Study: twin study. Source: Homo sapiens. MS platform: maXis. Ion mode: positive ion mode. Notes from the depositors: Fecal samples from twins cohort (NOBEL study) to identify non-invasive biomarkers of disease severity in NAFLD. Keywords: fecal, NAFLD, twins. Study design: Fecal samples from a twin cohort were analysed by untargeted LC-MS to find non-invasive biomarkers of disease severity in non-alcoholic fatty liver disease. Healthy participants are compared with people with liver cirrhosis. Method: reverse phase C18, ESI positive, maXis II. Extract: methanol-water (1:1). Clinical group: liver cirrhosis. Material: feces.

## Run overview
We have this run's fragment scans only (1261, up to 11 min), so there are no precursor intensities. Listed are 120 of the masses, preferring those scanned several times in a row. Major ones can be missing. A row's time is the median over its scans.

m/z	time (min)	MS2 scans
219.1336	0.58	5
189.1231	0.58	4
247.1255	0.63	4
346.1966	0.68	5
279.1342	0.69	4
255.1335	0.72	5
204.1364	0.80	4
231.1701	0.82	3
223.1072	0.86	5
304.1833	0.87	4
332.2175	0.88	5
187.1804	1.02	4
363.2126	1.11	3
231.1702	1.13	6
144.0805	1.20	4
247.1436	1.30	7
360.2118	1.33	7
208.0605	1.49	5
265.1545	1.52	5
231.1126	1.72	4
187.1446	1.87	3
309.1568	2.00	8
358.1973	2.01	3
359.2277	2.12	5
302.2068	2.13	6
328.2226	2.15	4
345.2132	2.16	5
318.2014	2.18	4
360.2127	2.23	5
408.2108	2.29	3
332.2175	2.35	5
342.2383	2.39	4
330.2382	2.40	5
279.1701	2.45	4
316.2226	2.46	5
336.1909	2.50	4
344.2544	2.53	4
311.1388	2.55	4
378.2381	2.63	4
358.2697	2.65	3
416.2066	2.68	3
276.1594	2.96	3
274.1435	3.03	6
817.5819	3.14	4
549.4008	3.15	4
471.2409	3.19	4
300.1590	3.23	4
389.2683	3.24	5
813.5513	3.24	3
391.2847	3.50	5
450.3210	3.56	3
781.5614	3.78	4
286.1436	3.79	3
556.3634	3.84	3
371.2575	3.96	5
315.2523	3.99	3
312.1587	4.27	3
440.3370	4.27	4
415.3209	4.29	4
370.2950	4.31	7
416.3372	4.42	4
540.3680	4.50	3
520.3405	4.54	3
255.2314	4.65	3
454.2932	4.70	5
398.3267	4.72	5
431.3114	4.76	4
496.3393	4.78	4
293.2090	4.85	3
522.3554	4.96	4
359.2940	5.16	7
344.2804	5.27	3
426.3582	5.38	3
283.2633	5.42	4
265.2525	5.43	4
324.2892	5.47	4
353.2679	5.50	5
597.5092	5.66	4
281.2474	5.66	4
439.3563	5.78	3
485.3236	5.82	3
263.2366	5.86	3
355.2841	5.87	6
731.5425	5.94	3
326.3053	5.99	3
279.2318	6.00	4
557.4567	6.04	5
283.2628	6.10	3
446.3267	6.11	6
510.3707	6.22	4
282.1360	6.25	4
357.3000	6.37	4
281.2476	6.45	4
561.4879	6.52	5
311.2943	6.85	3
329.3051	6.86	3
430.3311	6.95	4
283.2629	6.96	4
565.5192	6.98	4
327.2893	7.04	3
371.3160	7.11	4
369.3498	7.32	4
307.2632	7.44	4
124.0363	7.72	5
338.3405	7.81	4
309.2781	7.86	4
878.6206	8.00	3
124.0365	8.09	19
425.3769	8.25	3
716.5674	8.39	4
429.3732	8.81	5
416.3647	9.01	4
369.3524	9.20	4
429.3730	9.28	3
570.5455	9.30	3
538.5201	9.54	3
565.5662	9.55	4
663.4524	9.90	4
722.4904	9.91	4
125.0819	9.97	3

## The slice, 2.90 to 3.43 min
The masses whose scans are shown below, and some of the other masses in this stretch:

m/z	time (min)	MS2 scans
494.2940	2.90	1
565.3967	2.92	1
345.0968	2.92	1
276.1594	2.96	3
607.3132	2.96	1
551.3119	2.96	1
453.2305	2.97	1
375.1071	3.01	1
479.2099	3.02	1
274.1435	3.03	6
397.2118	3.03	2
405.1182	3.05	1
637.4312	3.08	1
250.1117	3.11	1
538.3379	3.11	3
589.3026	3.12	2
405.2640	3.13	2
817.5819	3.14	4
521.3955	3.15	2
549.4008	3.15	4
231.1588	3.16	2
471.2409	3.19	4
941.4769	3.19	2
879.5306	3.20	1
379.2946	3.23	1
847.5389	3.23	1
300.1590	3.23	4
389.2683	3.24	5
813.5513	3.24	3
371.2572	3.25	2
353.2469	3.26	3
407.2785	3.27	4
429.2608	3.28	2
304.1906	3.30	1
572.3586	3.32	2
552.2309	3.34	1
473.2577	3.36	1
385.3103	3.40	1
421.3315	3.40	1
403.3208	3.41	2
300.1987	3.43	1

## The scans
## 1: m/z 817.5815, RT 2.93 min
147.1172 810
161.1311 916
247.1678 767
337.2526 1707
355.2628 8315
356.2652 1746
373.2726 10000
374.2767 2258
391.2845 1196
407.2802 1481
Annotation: Composition C48H81O10+; not identified further. Estimated probability 1.00.
Peak assignments:
- 407.2802 = C24H39O5+
- 391.2845 = C24H39O4+
- 373.2726 = C24H37O3+
- 355.2628 = C24H35O2+
- 337.2526 = C24H33O+
- 247.1678 = C16H23O2+
- 161.1311 = C12H17+
- 147.1172 = C11H15+

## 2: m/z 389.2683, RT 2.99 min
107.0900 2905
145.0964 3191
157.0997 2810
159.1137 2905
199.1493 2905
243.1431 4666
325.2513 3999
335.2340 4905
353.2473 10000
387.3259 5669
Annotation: Neutral losses: 2 H2O to 353.2473, CH2O2 + H2O to 325.2513. Low-mass fragments fit 145.0964 C6H13N2O2+.

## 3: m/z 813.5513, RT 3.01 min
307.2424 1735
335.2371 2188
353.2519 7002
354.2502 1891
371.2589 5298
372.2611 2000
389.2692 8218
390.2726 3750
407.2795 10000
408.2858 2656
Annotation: Composition C48H77O10+; not identified further. Estimated probability 1.00. Class: Steroids and steroid derivatives.
Peak assignments:
- 407.2795 = C24H39O5+
- 389.2692 = C24H37O4+
- 371.2589 = C24H35O3+
- 353.2519 = C17H37O7+
- 335.2371 = C24H31O+
- 307.2424 = C23H31+

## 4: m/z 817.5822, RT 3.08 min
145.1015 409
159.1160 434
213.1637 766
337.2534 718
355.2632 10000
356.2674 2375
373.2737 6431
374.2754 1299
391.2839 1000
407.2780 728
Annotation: Composition C48H81O10+; not identified further. Estimated probability 1.00.
Peak assignments:
- 407.2780 = C24H39O5+
- 391.2839 = C24H39O4+
- 373.2737 = C24H37O3+
- 355.2632 = C24H35O2+
- 337.2534 = C24H33O+
- 213.1637 = C16H21+
- 159.1160 = C12H15+
- 145.1015 = C11H13+

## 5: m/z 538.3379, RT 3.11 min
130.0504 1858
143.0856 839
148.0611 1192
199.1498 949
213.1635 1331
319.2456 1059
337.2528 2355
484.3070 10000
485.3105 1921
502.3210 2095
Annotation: C29H47NO8, [M+H]+: Glu-CA or an isomer (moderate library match). CC(CCC(=O)NC(CCC(=O)O)C(=O)O)C1CCC2C3C(O)CC4CC(O)CCC4(C)C3CC(O)C12C.
Peak assignments:
- 484.3070 = C29H42NO5+ (3 H2O lost)
- 319.2456 = C17H35O5+
- 213.1635 = C16H21+
- 130.0504 = C5H8NO3+

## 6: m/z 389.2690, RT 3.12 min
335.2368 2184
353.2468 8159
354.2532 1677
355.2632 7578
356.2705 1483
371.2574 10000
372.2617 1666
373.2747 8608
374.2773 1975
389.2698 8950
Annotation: Composition C24H37O4+; not identified further. Estimated probability 1.00.
Peak assignments:
- 389.2698 = C24H37O4+ (precursor)
- 371.2574 = C24H35O3+ (H2O lost)
- 354.2532 = C24H34O2+•
- 353.2468 = C24H33O2+ (2 H2O lost)
- 335.2368 = C24H31O+ (3 H2O lost)

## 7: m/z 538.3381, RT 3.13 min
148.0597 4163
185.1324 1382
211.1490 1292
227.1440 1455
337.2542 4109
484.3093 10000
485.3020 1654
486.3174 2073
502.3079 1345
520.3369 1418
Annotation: Composition C29H48NO8+; not identified further.

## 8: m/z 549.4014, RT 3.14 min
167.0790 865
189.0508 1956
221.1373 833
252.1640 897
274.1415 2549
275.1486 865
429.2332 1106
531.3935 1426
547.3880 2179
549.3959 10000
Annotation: Ion formula probably C30H53N4O5+. This scan alone may not settle the call.

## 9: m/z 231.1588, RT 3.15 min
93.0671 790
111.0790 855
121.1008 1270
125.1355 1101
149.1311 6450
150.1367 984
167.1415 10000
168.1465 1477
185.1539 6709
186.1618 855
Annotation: Ion C12H23O4+, likely [M+H]+ of C12H22O4; structure open. This scan alone may not settle the call. Estimated probability 0.93.
Peak assignments:
- 185.1539 = C11H21O2+ (CH2O2 lost)
- 149.1311 = C11H17+
- 121.1008 = C9H13+
Possible structures for C12H22O4 [M+H]+ (probability):
- Dodecanedioic acid, O=C(O)CCCCCCCCCCC(=O)O (0.36)
- none of these (0.64)

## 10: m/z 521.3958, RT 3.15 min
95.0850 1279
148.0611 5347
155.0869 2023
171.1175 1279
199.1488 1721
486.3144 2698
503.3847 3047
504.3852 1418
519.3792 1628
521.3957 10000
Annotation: Composition C30H53N2O5+; not identified further. This scan alone may not settle the call.

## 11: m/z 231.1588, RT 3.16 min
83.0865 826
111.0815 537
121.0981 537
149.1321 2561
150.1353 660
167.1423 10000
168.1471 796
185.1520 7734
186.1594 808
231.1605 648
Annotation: Ion C12H23O4+, likely [M+H]+ of C12H22O4; structure open. Estimated probability 0.99.
Peak assignments:
- 231.1605 = C12H23O4+ (precursor)
- 185.1520 = C11H21O2+ (CH2O2 lost)
- 167.1423 = C11H19O+ (CH2O2 + H2O lost)
- 149.1321 = C11H17+

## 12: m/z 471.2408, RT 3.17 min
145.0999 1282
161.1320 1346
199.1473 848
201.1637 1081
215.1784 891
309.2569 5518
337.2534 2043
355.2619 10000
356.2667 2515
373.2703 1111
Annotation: Ion C24H39O7S+, likely [M+H]+ of C24H38O7S; structure open. Some main peaks are unassigned, so the spectrum may be mixed.

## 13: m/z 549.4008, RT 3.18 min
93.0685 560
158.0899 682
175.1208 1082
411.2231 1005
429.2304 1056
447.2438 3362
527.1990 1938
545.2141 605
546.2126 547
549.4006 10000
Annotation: Ion formula probably C30H53N4O5+. This scan alone may not settle the call.

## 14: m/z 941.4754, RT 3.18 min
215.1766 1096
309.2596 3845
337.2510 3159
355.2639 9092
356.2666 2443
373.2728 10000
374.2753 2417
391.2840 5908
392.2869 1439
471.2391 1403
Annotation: Comes out with scan 12, and together they fit one molecule, C24H38O7S, as [M+H]+ there and [2M+H]+ here. The ion is then C48H77O14S2+.
Peak assignments:
- 391.2840 = C24H39O4+
- 373.2728 = C24H37O3+
- 337.2510 = C24H33O+
- 309.2596 = C20H37S+
Possible structures for C24H38O7S [2M+H]+ (probability):
- CC(CCC(=O)O)C1CCC2C3CCC4CC(OS(=O)(=O)O)CCC4(C)C3CC(=O)C12C (in silico) (0.18)
- none of these (0.82)

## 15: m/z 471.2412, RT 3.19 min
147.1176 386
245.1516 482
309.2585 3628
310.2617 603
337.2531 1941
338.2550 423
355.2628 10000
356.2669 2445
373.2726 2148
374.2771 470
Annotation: Ion C24H39O7S+, likely [M+H]+ of C24H38O7S; structure open. Some main peaks are unassigned, so the spectrum may be mixed.

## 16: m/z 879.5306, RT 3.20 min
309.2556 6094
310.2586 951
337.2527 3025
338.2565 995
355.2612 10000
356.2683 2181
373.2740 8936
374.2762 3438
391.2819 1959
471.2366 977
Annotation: Unknown.

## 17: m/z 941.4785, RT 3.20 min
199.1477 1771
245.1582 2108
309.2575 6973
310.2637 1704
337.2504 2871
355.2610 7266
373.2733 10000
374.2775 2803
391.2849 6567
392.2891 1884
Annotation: Appears at about the same time as scan 12, and together they fit one molecule, C24H38O7S, as [M+H]+ there and [2M+H]+ here. So this ion is probably C48H77O14S2+.
Peak assignments:
- 373.2733 = C24H37O3+
- 355.2610 = C24H35O2+
- 337.2504 = C24H33O+
- 309.2575 = C23H33+
- 199.1477 = C15H19+

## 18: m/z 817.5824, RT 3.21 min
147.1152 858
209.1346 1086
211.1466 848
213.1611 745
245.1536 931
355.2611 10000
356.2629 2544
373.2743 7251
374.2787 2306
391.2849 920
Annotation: Composition C48H81O10+; not identified further. Estimated probability 1.00. Class: Steroids and steroid derivatives.
Peak assignments:
- 391.2849 = C24H39O4+
- 373.2743 = C24H37O3+
- 355.2611 = C24H35O2+
- 245.1536 = C16H21O2+
- 211.1466 = C16H19+

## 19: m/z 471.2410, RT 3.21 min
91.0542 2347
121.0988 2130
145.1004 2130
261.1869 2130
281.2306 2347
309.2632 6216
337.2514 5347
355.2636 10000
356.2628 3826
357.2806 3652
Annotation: Ion formula probably C24H39O7S+.

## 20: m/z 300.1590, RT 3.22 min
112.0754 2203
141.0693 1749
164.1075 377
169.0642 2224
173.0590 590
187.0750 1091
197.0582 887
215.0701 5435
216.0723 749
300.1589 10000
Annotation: Tentatively O=C(C=CC=CC=Cc1ccc(O)c(O)c1)N1CCCCC1 (C18H21NO3, [M+H]+). Estimated probability 0.66.
Peak assignments:
- 300.1589 = C18H22NO3+ (precursor)
- 215.0701 = C13H11O3+ (C5H11N lost)
- 197.0582 = C13H9O2+ (C5H13NO lost)
- 187.0750 = C12H11O2+ (C6H11NO lost)
- 173.0590 = C11H9O2+ (C7H13NO lost)
- 169.0642 = C12H9O+ (C6H13NO2 lost)
- 164.1075 = C10H14NO+ (C8H8O2 lost)
- 141.0693 = C11H9+ (C7H13NO3 lost)
- 112.0754 = C6H10NO+ (C12H12O2 lost)
Possible structures for C18H21NO3 [M+H]+ (probability):
- O=C(C=CC=CC=Cc1ccc(O)c(O)c1)N1CCCCC1 (0.66)
- none of these (0.34)

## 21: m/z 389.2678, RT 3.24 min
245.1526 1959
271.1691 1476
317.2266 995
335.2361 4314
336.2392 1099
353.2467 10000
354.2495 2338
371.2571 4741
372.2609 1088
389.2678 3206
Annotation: Composition C24H37O4+; not identified further. Estimated probability 1.00.
Peak assignments:
- 389.2678 = C24H37O4+ (precursor)
- 371.2571 = C24H35O3+ (H2O lost)
- 353.2467 = C24H33O2+ (2 H2O lost)
- 335.2361 = C24H31O+ (3 H2O lost)
- 317.2266 = C24H29+
- 271.1691 = C18H23O2+ (C6H14O2 lost)
- 245.1526 = C16H21O2+ (C8H16O2 lost)

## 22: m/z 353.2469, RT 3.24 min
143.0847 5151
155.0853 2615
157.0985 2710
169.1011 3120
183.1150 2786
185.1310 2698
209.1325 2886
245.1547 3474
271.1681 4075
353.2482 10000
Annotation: Composition C24H33O2+; not identified further. Estimated probability 1.00. Class: Steroids and steroid derivatives. Possibly formed in the source.
Peak assignments:
- 353.2482 = C24H33O2+ (precursor)
- 271.1681 = C18H23O2+ (C6H10 lost)
- 209.1325 = C16H17+ (C8H16O2 lost)
- 185.1310 = C14H17+ (C10H16O2 lost)
- 169.1011 = C13H13+ (C11H20O2 lost)
- 155.0853 = C12H11+ (C12H22O2 lost)
- 143.0847 = C11H11+

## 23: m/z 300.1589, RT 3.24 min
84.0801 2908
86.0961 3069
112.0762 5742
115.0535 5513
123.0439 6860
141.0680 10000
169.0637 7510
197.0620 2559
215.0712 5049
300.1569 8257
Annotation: Ion C18H22NO3+, likely [M+H]+ of C18H21NO3; structure open. Estimated probability 0.71.
Peak assignments:
- 300.1569 = C18H22NO3+ (precursor)
- 169.0637 = C12H9O+ (C6H13NO2 lost)
- 123.0439 = C7H7O2+ (C11H15NO lost)
- 115.0535 = C9H7+ (C9H15NO3 lost)
- 112.0762 = C6H10NO+ (C12H12O2 lost)
- 86.0961 = C5H12N+
- 84.0801 = C5H10N+

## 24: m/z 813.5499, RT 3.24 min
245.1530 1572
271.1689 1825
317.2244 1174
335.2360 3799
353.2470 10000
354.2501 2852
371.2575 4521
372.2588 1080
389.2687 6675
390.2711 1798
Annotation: Composition C48H77O10+; not identified further. Estimated probability 1.00. Class: Steroids and steroid derivatives.
Peak assignments:
- 389.2687 = C24H37O4+
- 371.2575 = C24H35O3+
- 353.2470 = C24H33O2+
- 335.2360 = C24H31O+
- 317.2244 = C24H29+
- 271.1689 = C18H23O2+
- 245.1530 = C16H21O2+

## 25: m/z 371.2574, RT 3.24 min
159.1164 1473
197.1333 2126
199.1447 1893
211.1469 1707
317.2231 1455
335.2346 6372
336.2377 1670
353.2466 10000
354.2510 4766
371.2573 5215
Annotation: Composition C24H35O3+; not identified further. Estimated probability 1.00.
Peak assignments:
- 371.2573 = C24H35O3+ (precursor)
- 353.2466 = C24H33O2+ (H2O lost)
- 335.2346 = C24H31O+ (2 H2O lost)
- 211.1469 = C16H19+ (C8H16O3 lost)
- 159.1164 = C12H15+

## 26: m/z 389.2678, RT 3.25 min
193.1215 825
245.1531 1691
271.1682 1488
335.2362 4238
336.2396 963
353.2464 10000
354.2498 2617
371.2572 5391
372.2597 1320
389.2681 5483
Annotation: Composition C24H37O4+; not identified further. Estimated probability 1.00. Class: Steroids and steroid derivatives.
Peak assignments:
- 389.2681 = C24H37O4+ (precursor)
- 371.2572 = C24H35O3+ (H2O lost)
- 353.2464 = C24H33O2+ (2 H2O lost)
- 335.2362 = C24H31O+ (3 H2O lost)
- 271.1682 = C18H23O2+ (C6H14O2 lost)
- 245.1531 = C16H21O2+ (C8H16O2 lost)
- 193.1215 = C12H17O2+ (C12H20O2 lost)

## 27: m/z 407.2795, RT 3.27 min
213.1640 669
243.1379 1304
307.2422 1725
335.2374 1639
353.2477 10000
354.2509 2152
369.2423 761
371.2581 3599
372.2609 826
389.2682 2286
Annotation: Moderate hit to 3-alpha-7-beta-12-keto, CC(CCC(=O)O)C1CCC2C3C(O)CC4CC(O)CCC4(C)C3CC(=O)C12C; C24H38O5 as [M+H]+. The formula is firmer than the structure. Alternative with the same formula: 7-Ketodeoxycholic acid (CC(CCC(=O)O)C1CCC2C3C(=O)CC4CC(O)CCC4(C)C3CC(O)C12C).
Peak assignments:
- 389.2682 = C24H37O4+ (H2O lost)
- 371.2581 = C24H35O3+ (2 H2O lost)
- 353.2477 = C24H33O2+ (3 H2O lost)
- 335.2374 = C24H31O+
- 307.2422 = C23H31+
- 213.1640 = C16H21+ (C8H18O5 lost)

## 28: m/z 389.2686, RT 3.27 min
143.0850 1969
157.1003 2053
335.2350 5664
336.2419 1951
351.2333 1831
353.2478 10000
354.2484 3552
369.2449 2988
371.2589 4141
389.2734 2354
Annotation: Appears at about the same time as scan 27, and the two masses fit one molecule, C24H38O5, as [M+H]+ there and [M+H-H2O]+ here. That would make the ion C24H37O4+.
Peak assignments:
- 371.2589 = C24H35O3+ (H2O lost)
- 353.2478 = C24H33O2+ (2 H2O lost)
- 336.2419 = C24H32O+•
- 335.2350 = C24H31O+ (3 H2O lost)
- 157.1003 = C12H13+
- 143.0850 = C11H11+

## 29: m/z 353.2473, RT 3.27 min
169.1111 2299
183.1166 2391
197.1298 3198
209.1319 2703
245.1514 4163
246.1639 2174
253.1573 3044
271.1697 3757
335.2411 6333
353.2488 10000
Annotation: Ion formula probably C24H33O2+. Possibly formed in the source.

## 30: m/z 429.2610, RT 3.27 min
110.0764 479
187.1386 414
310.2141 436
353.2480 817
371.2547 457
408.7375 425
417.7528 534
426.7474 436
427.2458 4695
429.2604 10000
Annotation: Elutes with scan 27, and the two masses fit one molecule, C24H38O5, as [M+H]+ there and [M+Na]+ here. So this ion is probably C24H38NaO5+.

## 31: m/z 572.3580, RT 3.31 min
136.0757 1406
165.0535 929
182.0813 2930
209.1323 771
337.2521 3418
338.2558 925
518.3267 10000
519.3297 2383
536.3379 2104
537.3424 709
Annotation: [M+H]+ of C33H49NO7. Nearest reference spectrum Tyr-CA, CC(CCC(=O)NC(Cc1ccc(O)cc1)C(=O)O)C1CCC2C3C(O)CC4CC(O)CCC4(C)C3CC(O)C12C; the fit is partial, so an isomer is as likely.
Peak assignments:
- 536.3379 = C33H46NO5+ (2 H2O lost)
- 518.3267 = C33H44NO4+ (3 H2O lost)
- 337.2521 = C24H33O+
- 209.1323 = C16H17+
- 182.0813 = C9H12NO3+
- 165.0535 = C9H9O3+
- 136.0757 = C8H10NO+

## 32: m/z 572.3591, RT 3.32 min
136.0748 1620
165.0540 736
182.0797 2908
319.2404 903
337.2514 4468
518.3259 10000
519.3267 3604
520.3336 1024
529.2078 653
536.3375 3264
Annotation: [M+H]+ of C33H49NO7; probably Tyr-CA, CC(CCC(=O)NC(Cc1ccc(O)cc1)C(=O)O)C1CCC2C3C(O)CC4CC(O)CCC4(C)C3CC(O)C12C or a near isomer. Estimated probability 0.90.
Peak assignments:
- 536.3375 = C33H46NO5+ (2 H2O lost)
- 518.3259 = C33H44NO4+ (3 H2O lost)
- 337.2514 = C24H33O+
- 319.2404 = C24H31+
- 182.0797 = C9H12NO3+
- 165.0540 = C9H9O3+
- 136.0748 = C8H10NO+
Possible structures for C33H49NO7 [M+H]+ (probability):
- Tyr-CA, CC(CCC(=O)NC(Cc1ccc(O)cc1)C(=O)O)C1CCC2C3C(O)CC4CC(O)CCC4(C)C3CC(O)C12C (0.19)
- none of these (0.81)

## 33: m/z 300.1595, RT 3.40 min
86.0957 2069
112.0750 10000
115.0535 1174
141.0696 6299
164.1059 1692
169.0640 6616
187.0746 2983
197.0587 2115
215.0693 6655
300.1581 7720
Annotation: Tentatively O=C(C=CC=CC=Cc1ccc(O)c(O)c1)N1CCCCC1 (C18H21NO3, [M+H]+). Estimated probability 0.65.
Peak assignments:
- 300.1581 = C18H22NO3+ (precursor)
- 215.0693 = C13H11O3+ (C5H11N lost)
- 197.0587 = C13H9O2+ (C5H13NO lost)
- 187.0746 = C12H11O2+ (C6H11NO lost)
- 169.0640 = C12H9O+ (C6H13NO2 lost)
- 164.1059 = C10H14NO+ (C8H8O2 lost)
- 141.0696 = C11H9+ (C7H13NO3 lost)
- 115.0535 = C9H7+ (C9H15NO3 lost)
- 112.0750 = C6H10NO+ (C12H12O2 lost)
- 86.0957 = C5H12N+
Possible structures for C18H21NO3 [M+H]+ (probability):
- O=C(C=CC=CC=Cc1ccc(O)c(O)c1)N1CCCCC1 (0.65)
- none of these (0.35)

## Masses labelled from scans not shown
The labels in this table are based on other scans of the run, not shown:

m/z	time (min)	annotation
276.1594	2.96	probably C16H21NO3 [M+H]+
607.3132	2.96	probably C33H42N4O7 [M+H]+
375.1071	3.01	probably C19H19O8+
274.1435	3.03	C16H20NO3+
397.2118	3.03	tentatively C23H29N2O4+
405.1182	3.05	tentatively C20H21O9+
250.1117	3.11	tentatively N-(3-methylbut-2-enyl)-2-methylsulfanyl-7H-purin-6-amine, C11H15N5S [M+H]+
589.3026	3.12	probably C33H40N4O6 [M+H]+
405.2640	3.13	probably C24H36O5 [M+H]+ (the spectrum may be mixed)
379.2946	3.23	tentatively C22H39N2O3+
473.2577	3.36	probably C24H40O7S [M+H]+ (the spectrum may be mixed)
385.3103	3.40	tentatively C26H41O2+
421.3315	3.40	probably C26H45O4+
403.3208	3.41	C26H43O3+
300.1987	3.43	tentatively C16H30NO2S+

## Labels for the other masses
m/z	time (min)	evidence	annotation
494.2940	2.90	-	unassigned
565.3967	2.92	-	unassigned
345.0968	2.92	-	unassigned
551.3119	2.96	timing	probably [2M+H]+ of the molecule that gives 276.1594 (C16H21NO3)
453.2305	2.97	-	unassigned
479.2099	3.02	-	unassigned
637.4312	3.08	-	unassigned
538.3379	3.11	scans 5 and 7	tentatively Glu-CA or an isomer, C29H47NO8 [M+H]+
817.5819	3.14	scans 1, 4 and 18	C48H81O10+
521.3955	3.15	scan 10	probably C30H53N2O5+
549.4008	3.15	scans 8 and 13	tentatively C30H53N4O5+
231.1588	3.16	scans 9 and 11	probably C12H22O4 [M+H]+
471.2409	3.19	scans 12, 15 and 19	probably C24H38O7S [M+H]+ (the spectrum may be mixed)
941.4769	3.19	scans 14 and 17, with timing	probably [2M+H]+ of the molecule that gives 471.2409 (C24H38O7S)
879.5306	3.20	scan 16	unassigned
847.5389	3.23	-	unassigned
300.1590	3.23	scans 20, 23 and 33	tentatively O=C(C=CC=CC=Cc1ccc(O)c(O)c1)N1CCCCC1, C18H21NO3 [M+H]+
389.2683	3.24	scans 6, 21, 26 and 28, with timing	probably [M+H-H2O]+ of the molecule that gives 407.2785 (tentatively 3-alpha-7-beta-12-keto or an isomer)
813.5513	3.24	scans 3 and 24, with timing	probably [2M+H]+ of the molecule that gives 407.2785 (tentatively 3-alpha-7-beta-12-keto or an isomer)
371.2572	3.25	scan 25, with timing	probably [M+H-2H2O]+ of the molecule that gives 407.2785 (tentatively 3-alpha-7-beta-12-keto or an isomer)
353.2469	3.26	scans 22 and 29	C24H33O2+
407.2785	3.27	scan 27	tentatively 3-alpha-7-beta-12-keto or an isomer, C24H38O5 [M+H]+
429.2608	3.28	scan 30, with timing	probably [M+Na]+ of the molecule that gives 407.2785 (tentatively 3-alpha-7-beta-12-keto or an isomer)
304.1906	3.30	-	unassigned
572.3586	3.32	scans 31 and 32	likely Tyr-CA or an isomer, C33H49NO7 [M+H]+
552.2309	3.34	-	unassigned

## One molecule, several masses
- At 2.96 min, 2 masses probably come from one molecule, C16H21NO3: 276.1594 [M+H]+ and 551.3119 [2M+H]+.
- At 3.19 min, 2 masses probably come from one molecule, C24H38O7S: 471.2409 [M+H]+ and 941.4769 [2M+H]+.
- At 3.27 min, 5 masses probably come from one molecule, tentatively 3-alpha-7-beta-12-keto or an isomer (C24H38O5): 407.2785 [M+H]+, 429.2608 [M+Na]+, 389.2683 [M+H-H2O]+, 371.2572 [M+H-2H2O]+ and 813.5513 [2M+H]+.